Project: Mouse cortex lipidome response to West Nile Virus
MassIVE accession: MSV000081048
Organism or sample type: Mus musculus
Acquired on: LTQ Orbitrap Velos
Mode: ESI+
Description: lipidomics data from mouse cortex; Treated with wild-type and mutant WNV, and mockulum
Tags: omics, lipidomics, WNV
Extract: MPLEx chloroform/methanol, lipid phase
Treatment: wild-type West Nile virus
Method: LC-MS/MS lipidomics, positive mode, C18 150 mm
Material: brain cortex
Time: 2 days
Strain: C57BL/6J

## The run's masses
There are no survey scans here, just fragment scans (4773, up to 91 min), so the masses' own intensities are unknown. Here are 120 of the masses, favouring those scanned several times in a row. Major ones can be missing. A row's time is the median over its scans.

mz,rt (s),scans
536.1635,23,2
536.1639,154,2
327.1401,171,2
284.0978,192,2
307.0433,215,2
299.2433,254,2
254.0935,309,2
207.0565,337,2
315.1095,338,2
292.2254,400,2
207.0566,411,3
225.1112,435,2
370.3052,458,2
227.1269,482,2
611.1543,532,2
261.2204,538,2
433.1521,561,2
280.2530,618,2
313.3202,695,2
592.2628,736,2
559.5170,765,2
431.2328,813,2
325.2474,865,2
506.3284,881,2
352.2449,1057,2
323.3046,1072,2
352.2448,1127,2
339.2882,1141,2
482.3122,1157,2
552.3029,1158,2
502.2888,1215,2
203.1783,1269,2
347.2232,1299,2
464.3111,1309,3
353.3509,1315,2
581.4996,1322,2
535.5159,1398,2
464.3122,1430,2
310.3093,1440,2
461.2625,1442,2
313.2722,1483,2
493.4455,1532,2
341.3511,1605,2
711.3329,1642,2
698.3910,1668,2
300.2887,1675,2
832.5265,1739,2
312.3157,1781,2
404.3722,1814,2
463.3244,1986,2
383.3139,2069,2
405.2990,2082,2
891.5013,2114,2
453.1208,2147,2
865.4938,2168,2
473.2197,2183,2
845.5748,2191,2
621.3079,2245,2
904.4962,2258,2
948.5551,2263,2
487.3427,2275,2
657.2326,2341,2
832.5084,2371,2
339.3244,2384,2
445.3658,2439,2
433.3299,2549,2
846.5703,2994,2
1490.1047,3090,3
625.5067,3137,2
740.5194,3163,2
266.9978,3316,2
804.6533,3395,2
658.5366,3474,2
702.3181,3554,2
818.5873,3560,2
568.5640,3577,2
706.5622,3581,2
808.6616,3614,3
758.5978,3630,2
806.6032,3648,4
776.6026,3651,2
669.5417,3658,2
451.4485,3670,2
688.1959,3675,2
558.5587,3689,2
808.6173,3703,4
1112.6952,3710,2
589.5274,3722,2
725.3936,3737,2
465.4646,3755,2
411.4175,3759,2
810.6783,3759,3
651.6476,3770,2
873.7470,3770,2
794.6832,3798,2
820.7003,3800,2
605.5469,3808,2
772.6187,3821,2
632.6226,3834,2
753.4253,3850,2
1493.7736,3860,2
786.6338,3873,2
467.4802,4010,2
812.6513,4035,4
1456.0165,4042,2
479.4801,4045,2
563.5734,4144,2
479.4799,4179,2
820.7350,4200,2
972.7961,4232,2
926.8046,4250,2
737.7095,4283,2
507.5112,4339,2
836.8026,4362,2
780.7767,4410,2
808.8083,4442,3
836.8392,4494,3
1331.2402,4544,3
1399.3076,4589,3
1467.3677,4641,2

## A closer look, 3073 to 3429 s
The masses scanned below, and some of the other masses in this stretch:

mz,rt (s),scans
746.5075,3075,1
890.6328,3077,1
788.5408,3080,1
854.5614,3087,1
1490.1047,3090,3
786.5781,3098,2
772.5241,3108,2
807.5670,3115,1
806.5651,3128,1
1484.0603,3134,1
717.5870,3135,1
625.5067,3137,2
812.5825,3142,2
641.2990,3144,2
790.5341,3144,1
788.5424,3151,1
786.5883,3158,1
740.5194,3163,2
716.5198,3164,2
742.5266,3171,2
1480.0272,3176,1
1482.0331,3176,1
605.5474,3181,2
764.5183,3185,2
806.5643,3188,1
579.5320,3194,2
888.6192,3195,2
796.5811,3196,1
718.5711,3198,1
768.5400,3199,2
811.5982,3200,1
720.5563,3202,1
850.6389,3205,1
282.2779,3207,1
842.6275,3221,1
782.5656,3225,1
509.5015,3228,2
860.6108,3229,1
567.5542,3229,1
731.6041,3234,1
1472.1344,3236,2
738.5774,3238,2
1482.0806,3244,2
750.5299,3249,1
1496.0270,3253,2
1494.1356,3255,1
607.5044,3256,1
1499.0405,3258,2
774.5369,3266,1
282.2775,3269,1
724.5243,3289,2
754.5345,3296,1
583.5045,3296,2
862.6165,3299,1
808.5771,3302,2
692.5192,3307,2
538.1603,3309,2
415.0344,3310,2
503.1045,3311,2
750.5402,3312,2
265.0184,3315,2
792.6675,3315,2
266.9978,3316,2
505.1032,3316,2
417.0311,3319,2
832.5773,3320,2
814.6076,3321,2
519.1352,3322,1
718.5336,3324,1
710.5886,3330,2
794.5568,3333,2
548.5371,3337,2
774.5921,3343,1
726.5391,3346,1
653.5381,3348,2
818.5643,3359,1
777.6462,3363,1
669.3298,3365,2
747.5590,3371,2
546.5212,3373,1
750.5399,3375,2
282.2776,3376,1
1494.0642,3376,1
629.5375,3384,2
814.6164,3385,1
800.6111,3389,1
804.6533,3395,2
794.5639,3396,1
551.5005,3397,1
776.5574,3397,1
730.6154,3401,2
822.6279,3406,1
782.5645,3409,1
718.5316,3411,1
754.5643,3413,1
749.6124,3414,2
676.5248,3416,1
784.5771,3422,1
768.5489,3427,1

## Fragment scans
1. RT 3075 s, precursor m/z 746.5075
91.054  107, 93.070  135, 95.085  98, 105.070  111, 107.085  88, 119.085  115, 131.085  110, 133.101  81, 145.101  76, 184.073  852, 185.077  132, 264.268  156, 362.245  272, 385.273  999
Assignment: Composition C43H73NO7P+; not identified further.
Peak formulas, by exact mass: 385.273 C25H37O3+ | 362.245 C18H37NO4P+ | 264.268 C18H34N+ | 184.073 C5H15NO4P+ | 145.101 C11H13+ | 133.101 C10H13+ | 131.085 C10H11+ | 119.085 C9H11+ | 107.085 C8H11+ | 105.070 C8H9+ | 95.085 C7H11+ | 93.070 C7H9+ | 91.054 C7H7+

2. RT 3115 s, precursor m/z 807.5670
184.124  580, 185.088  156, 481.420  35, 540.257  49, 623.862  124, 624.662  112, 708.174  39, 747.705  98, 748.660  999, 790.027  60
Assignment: Best ion formula, uncertain: C46H81NO8P+. What was isolated is the M+1 isotope of that ion.

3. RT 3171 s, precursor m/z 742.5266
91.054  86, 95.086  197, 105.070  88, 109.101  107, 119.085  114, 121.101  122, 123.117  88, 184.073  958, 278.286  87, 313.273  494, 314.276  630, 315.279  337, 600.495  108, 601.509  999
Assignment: Precursor loses C2H8NO4P to 601.509. Low-mass fragments fit 123.117 C9H15+, 121.101 C9H13+, 119.085 C9H11+, 109.101 C8H13+, 105.070 C8H9+, 95.086 C7H11+, 91.054 C7H7+. Formula: undetermined. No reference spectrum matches.

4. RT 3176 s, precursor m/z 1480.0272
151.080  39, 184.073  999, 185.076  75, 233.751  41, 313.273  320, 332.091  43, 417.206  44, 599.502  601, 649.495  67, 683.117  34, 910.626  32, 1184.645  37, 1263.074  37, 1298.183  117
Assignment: Likely the lipid PE 36:4 (C41H74NO8P, [2M+H]+). Another ion of the same compound would help confirm this.
Peak formulas, by exact mass: 332.091 C20H14NO4+ | 313.273 C19H37O3+ | 184.073 C5H15NO4P+

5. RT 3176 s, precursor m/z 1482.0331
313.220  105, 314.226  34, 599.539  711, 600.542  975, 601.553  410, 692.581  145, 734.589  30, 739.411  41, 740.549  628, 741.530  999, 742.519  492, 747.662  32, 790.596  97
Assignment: Best ion formula, uncertain: C83H151O17P2+. A better scan would help confirm this. Much of the strong signal is not assigned to this ion.

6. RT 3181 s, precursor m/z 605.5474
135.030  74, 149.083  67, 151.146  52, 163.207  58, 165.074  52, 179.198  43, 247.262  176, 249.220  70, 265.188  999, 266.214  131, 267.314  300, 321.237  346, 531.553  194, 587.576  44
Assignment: Composition C39H73O4+; not identified further. A better scan would help confirm this.

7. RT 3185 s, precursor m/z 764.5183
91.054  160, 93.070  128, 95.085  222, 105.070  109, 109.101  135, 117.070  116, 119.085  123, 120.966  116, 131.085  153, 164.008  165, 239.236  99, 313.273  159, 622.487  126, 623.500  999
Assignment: Composition C43H75NO8P+; not identified further.
Peak formulas, by exact mass: 313.273 C19H37O3+ | 239.236 C16H31O+ | 131.085 C10H11+ | 119.085 C9H11+ | 117.070 C9H9+ | 109.101 C8H13+ | 105.070 C8H9+ | 95.085 C7H11+ | 93.070 C7H9+ | 91.054 C7H7+

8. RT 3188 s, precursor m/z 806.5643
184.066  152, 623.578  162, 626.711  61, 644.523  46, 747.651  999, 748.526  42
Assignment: Best ion formula, uncertain: C46H81NO8P+. A better scan would help confirm this. Much of the strong signal is not assigned to this ion.

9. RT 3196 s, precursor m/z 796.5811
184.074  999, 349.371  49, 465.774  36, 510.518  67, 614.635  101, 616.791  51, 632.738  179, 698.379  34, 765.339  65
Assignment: Best ion formula, uncertain: C45H83NO8P+. Likely class: Glycerophospholipids.
Peak formulas, by exact mass: 184.074 C5H15NO4P+

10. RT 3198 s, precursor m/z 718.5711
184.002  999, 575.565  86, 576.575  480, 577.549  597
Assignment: Best ion formula, uncertain: C40H81NO7P+.

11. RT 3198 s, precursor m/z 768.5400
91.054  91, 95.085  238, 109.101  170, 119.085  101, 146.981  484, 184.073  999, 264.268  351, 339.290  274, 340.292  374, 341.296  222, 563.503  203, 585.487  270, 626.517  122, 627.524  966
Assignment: Precursor loses C2H8NO4P to 627.524. Low-mass fragments fit 119.085 C9H11+, 109.101 C8H13+, 95.085 C7H11+, 91.054 C7H7+. Formula: undetermined. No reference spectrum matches.

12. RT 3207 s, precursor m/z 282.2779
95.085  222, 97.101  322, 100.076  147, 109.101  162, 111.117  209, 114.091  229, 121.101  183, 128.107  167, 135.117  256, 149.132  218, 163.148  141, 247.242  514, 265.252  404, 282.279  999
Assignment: Tentatively the lipid FA 18:1 amide (C18H35NO, [M+H]+).
Peak formulas, by exact mass: 282.279 C18H36NO+ (precursor) | 265.252 C18H33O+ (NH3 lost) | 247.242 C18H31+ (H2O + NH3 lost) | 149.132 C11H17+ | 135.117 C10H15+ | 128.107 C7H14NO+ (C11H22 lost) | 121.101 C9H13+ | 114.091 C6H12NO+ (C12H24 lost) | 111.117 C8H15+ (C10H21NO lost) | 109.101 C8H13+ (C10H23NO lost) | 100.076 C5H10NO+ (C13H26 lost) | 97.101 C7H13+ (C11H23NO lost) | 95.085 C7H11+ (C11H25NO lost)

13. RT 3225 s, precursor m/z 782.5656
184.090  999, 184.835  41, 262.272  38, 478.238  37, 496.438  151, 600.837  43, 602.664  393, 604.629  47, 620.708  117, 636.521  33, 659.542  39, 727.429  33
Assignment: Best ion formula, uncertain: C44H81NO8P+. Much of the strong signal is not assigned to this ion.

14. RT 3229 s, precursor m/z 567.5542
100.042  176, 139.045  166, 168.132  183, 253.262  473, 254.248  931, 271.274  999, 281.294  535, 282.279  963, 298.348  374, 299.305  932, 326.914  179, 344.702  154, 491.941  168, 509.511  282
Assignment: Candidate ion formulas, none certain: C34H71N4O2+ 0.25. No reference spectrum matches.

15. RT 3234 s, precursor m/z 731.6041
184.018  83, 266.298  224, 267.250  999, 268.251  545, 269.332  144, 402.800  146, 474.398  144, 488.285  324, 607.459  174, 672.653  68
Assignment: Composition C41H84N2O6P+; not identified further. A better scan would help confirm this.

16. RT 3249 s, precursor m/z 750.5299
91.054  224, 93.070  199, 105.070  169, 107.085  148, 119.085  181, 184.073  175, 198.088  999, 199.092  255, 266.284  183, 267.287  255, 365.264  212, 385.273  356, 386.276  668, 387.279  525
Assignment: Low-mass fragments fit 119.085 C9H11+, 107.085 C8H11+, 105.070 C8H9+, 93.070 C7H9+, 91.054 C7H7+. Commonly read as 91.054 (benzyl or tropylium), though other structures fit. Formula: undetermined. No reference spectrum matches.

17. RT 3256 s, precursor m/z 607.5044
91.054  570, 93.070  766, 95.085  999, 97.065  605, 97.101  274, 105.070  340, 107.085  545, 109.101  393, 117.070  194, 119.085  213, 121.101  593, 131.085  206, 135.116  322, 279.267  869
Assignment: Best ion formula, uncertain: C41H67O3+.
Peak formulas, by exact mass: 279.267 C19H35O+ | 135.116 C10H15+ | 131.085 C10H11+ | 121.101 C9H13+ | 119.085 C9H11+ | 117.070 C9H9+ | 109.101 C8H13+ | 107.085 C8H11+ | 105.070 C8H9+ | 97.101 C7H13+ | 97.065 C6H9O+ | 95.085 C7H11+ | 93.070 C7H9+ | 91.054 C7H7+

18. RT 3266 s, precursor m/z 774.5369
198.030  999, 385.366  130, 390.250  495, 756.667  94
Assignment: Best ion formula, uncertain: C45H77NO7P+. A better scan would help confirm this.
Peak formulas, by exact mass: 385.366 C24H49O3+

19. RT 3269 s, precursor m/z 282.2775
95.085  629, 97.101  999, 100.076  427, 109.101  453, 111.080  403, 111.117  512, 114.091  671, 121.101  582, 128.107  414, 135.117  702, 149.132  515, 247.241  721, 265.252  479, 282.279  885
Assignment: Tentatively the lipid FA 18:1 amide (C18H35NO, [M+H]+).
Peak formulas, by exact mass: 282.279 C18H36NO+ (precursor) | 265.252 C18H33O+ (NH3 lost) | 247.241 C18H31+ (H2O + NH3 lost) | 149.132 C11H17+ | 135.117 C10H15+ | 128.107 C7H14NO+ (C11H22 lost) | 121.101 C9H13+ | 114.091 C6H12NO+ (C12H24 lost) | 111.117 C8H15+ (C10H21NO lost) | 111.080 C7H11O+ (C11H25N lost) | 109.101 C8H13+ (C10H23NO lost) | 100.076 C5H10NO+ (C13H26 lost) | 97.101 C7H13+ (C11H23NO lost) | 95.085 C7H11+ (C11H25NO lost)

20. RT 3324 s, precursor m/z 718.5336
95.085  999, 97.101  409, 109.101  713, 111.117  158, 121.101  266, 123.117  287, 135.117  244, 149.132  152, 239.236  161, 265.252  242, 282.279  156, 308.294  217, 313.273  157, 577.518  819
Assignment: Composition C39H77NO8P+; not identified further.
Peak formulas, by exact mass: 577.518 C37H69O4+ (C2H8NO4P lost) | 313.273 C19H37O3+ | 308.294 C20H38NO+ | 282.279 C18H36NO+ | 265.252 C18H33O+ | 239.236 C16H31O+ | 149.132 C11H17+ | 135.117 C10H15+ | 123.117 C9H15+ | 121.101 C9H13+ | 111.117 C8H15+ | 109.101 C8H13+ | 97.101 C7H13+ | 95.085 C7H11+

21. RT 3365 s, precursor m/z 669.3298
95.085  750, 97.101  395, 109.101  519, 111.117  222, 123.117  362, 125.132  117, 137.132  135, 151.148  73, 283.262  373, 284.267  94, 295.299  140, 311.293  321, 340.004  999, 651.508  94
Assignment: Low-mass fragments fit 151.148 C11H19+, 137.132 C10H17+, 125.132 C9H17+, 123.117 C9H15+, 111.117 C8H15+, 109.101 C8H13+, 97.101 C7H13+, 95.085 C7H11+. Formula: undetermined. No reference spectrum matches.

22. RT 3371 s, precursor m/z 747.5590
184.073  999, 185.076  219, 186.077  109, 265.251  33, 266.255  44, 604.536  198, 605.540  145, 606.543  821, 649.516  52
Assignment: Best ion formula, uncertain: C40H80N2O8P+. A better scan would help confirm this.
Peak formulas, by exact mass: 606.543 C38H72NO4+ (C2H8NO4P lost) | 184.073 C5H15NO4P+

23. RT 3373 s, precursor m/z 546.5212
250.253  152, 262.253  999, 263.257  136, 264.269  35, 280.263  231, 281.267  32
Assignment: Tentatively the lipid Cer 36:2;O2 (C36H69NO3, [M+H-H2O]+).
Peak formulas, by exact mass: 280.263 C18H34NO+ | 262.253 C18H32N+ | 250.253 C17H32N+

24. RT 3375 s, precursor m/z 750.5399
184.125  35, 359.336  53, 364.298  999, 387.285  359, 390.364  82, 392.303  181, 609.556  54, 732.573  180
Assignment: Best ion formula, uncertain: C43H77NO7P+. A better scan would help confirm this.

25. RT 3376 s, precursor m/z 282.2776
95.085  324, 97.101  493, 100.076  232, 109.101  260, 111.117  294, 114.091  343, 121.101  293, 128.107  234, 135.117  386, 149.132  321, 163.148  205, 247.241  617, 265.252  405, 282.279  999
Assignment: Tentatively the lipid FA 18:1 amide (C18H35NO, [M+H]+).
Peak formulas, by exact mass: 282.279 C18H36NO+ (precursor) | 265.252 C18H33O+ (NH3 lost) | 247.241 C18H31+ (H2O + NH3 lost) | 149.132 C11H17+ | 135.117 C10H15+ | 128.107 C7H14NO+ (C11H22 lost) | 121.101 C9H13+ | 114.091 C6H12NO+ (C12H24 lost) | 111.117 C8H15+ (C10H21NO lost) | 109.101 C8H13+ (C10H23NO lost) | 100.076 C5H10NO+ (C13H26 lost) | 97.101 C7H13+ (C11H23NO lost) | 95.085 C7H11+ (C11H25NO lost)

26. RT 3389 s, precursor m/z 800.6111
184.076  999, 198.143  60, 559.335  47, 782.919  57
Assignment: Composition C45H87NO8P+; not identified further.

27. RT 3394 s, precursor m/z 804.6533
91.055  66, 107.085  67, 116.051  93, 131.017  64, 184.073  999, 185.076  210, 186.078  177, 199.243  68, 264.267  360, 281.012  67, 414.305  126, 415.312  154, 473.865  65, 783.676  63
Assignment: Low-mass fragments fit 107.085 C8H11+, 91.055 C7H7+. Formula: undetermined. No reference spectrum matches.

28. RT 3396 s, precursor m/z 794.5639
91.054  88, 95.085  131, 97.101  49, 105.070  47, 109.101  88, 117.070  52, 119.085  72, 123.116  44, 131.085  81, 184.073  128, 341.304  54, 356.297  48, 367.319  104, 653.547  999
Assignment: Composition C45H81NO8P+; not identified further.

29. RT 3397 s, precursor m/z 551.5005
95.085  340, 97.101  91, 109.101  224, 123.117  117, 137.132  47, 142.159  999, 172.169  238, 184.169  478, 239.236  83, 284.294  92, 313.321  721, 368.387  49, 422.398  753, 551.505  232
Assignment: Best ion formula, uncertain: C35H67O4+. A better scan would help confirm this. Much of the strong signal is not assigned to this ion.

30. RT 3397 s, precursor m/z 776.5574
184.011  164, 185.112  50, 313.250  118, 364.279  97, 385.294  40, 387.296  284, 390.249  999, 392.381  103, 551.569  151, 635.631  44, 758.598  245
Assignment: Best ion formula, uncertain: C45H79NO7P+. A better scan would help confirm this.

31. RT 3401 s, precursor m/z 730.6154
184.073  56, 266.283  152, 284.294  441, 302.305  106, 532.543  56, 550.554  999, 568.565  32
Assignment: Likely the lipid HexCer 36:0;O2 (C42H83NO8, [M+H]+).
Peak formulas, by exact mass: 550.554 C36H72NO2+ (C6H12O6 lost) | 532.543 C36H70NO+ (C6H14O7 lost) | 302.305 C18H40NO2+ | 284.294 C18H38NO+ | 266.283 C18H36N+

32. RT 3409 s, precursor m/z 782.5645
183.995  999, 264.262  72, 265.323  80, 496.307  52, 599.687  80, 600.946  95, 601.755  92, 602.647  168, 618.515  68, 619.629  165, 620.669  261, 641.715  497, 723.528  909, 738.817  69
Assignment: Best ion formula, uncertain: C44H81NO8P+. A better scan would help confirm this.

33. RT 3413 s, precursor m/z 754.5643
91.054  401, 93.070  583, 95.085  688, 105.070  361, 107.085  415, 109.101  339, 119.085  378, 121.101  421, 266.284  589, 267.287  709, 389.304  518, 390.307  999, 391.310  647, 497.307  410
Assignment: Low-mass fragments fit 121.101 C9H13+, 119.085 C9H11+, 109.101 C8H13+, 107.085 C8H11+, 105.070 C8H9+, 95.085 C7H11+, 93.070 C7H9+, 91.054 C7H7+. Commonly read as 91.054 (benzyl or tropylium), though other structures fit. Formula: undetermined. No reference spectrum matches.

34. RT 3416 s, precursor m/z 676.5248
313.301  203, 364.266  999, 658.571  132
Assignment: Best ion formula, uncertain: C37H75NO7P+. A better scan would help confirm this.

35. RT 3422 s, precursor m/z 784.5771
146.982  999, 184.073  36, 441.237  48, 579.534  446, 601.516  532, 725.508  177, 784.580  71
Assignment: Best ion formula, uncertain: C42H84NNaO8P+.
Peak formulas, by exact mass: 784.580 C42H84NNaO8P+ (precursor) | 725.508 C39H75NaO8P+ (C3H9N lost) | 579.534 C37H71O4+ | 441.237 C21H39NaO6P+ | 146.982 C2H5NaO4P+

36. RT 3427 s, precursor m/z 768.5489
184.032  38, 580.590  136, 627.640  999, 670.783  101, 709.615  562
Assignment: Best ion formula, uncertain: C43H79NO8P+. Much of the strong signal is not assigned to this ion.

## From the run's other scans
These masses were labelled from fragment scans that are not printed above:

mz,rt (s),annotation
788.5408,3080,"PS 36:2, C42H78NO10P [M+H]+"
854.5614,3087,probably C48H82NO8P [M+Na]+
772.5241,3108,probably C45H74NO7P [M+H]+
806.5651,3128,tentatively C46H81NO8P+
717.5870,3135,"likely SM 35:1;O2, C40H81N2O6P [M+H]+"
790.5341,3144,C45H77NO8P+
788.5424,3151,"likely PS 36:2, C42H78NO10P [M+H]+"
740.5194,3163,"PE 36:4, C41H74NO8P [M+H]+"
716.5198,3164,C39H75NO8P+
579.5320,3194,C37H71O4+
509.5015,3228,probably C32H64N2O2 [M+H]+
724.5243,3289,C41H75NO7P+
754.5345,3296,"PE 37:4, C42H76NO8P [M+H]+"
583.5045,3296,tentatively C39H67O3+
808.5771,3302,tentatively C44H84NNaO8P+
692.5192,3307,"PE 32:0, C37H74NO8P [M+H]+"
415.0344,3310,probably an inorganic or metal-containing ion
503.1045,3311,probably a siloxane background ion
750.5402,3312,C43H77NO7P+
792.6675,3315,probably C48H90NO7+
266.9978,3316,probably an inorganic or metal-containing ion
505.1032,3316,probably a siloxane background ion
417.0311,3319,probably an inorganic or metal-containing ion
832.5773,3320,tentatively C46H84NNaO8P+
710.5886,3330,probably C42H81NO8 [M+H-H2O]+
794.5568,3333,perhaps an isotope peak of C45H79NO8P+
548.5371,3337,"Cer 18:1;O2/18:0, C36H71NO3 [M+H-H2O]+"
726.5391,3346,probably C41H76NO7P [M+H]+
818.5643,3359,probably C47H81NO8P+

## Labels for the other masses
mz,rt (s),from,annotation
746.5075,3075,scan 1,C43H73NO7P+
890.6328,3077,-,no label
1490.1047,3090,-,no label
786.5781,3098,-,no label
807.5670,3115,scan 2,perhaps an isotope peak of C46H81NO8P+
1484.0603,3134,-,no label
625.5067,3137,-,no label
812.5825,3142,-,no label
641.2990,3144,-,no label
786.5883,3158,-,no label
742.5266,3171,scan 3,no label
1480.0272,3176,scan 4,"likely PE 36:4, C41H74NO8P [2M+H]+"
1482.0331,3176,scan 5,tentatively C83H151O17P2+ (the spectrum may be mixed)
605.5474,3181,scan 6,probably C39H73O4+
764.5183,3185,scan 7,C43H75NO8P+
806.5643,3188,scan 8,tentatively C46H81NO8P+ (the spectrum may be mixed)
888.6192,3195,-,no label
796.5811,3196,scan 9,tentatively C45H83NO8P+
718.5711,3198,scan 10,tentatively C40H81NO7P+
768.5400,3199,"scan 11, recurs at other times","no label (perhaps background, or a peak's tail)"
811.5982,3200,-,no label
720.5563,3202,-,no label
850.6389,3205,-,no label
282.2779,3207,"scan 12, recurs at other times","tentatively FA 18:1 amide, C18H35NO [M+H]+, usually a lab contaminant (perhaps background, or a peak's tail)"
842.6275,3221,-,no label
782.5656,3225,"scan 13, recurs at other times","tentatively C44H81NO8P+ (the spectrum may be mixed) (perhaps background, or a peak's tail)"
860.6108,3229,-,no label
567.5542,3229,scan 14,no label
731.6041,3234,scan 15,probably C41H84N2O6P+
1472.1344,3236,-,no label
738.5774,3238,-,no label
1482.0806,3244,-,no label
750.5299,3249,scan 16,no label
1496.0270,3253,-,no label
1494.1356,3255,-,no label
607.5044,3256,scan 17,tentatively C41H67O3+
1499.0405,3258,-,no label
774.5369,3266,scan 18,tentatively C45H77NO7P+
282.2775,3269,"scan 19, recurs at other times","tentatively FA 18:1 amide, C18H35NO [M+H]+, usually a lab contaminant (perhaps background, or a peak's tail)"
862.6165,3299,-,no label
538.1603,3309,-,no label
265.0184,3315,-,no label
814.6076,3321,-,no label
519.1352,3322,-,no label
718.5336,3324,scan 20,C39H77NO8P+
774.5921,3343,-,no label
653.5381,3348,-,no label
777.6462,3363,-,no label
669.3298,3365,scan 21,no label
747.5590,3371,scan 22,tentatively C40H80N2O8P+
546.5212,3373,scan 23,"tentatively Cer 36:2;O2, C36H69NO3 [M+H-H2O]+"
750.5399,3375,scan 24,tentatively C43H77NO7P+
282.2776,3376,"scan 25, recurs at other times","tentatively FA 18:1 amide, C18H35NO [M+H]+, usually a lab contaminant (perhaps background, or a peak's tail)"
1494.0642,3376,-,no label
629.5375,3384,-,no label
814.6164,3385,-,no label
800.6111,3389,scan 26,probably C45H87NO8P+
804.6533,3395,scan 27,no label
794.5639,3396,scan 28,probably C45H81NO8P+
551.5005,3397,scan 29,tentatively C35H67O4+ (the spectrum may be mixed)
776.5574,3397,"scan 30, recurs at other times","tentatively C45H79NO7P+ (perhaps background, or a peak's tail)"
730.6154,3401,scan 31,"likely HexCer 36:0;O2, C42H83NO8 [M+H]+"
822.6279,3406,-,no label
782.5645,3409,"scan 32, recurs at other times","tentatively C44H81NO8P+ (perhaps background, or a peak's tail)"
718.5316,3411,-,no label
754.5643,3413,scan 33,no label
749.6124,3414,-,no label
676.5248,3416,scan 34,tentatively C37H75NO7P+
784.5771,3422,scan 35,tentatively C42H84NNaO8P+
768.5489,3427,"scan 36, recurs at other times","tentatively C43H79NO8P+ (the spectrum may be mixed) (perhaps background, or a peak's tail)"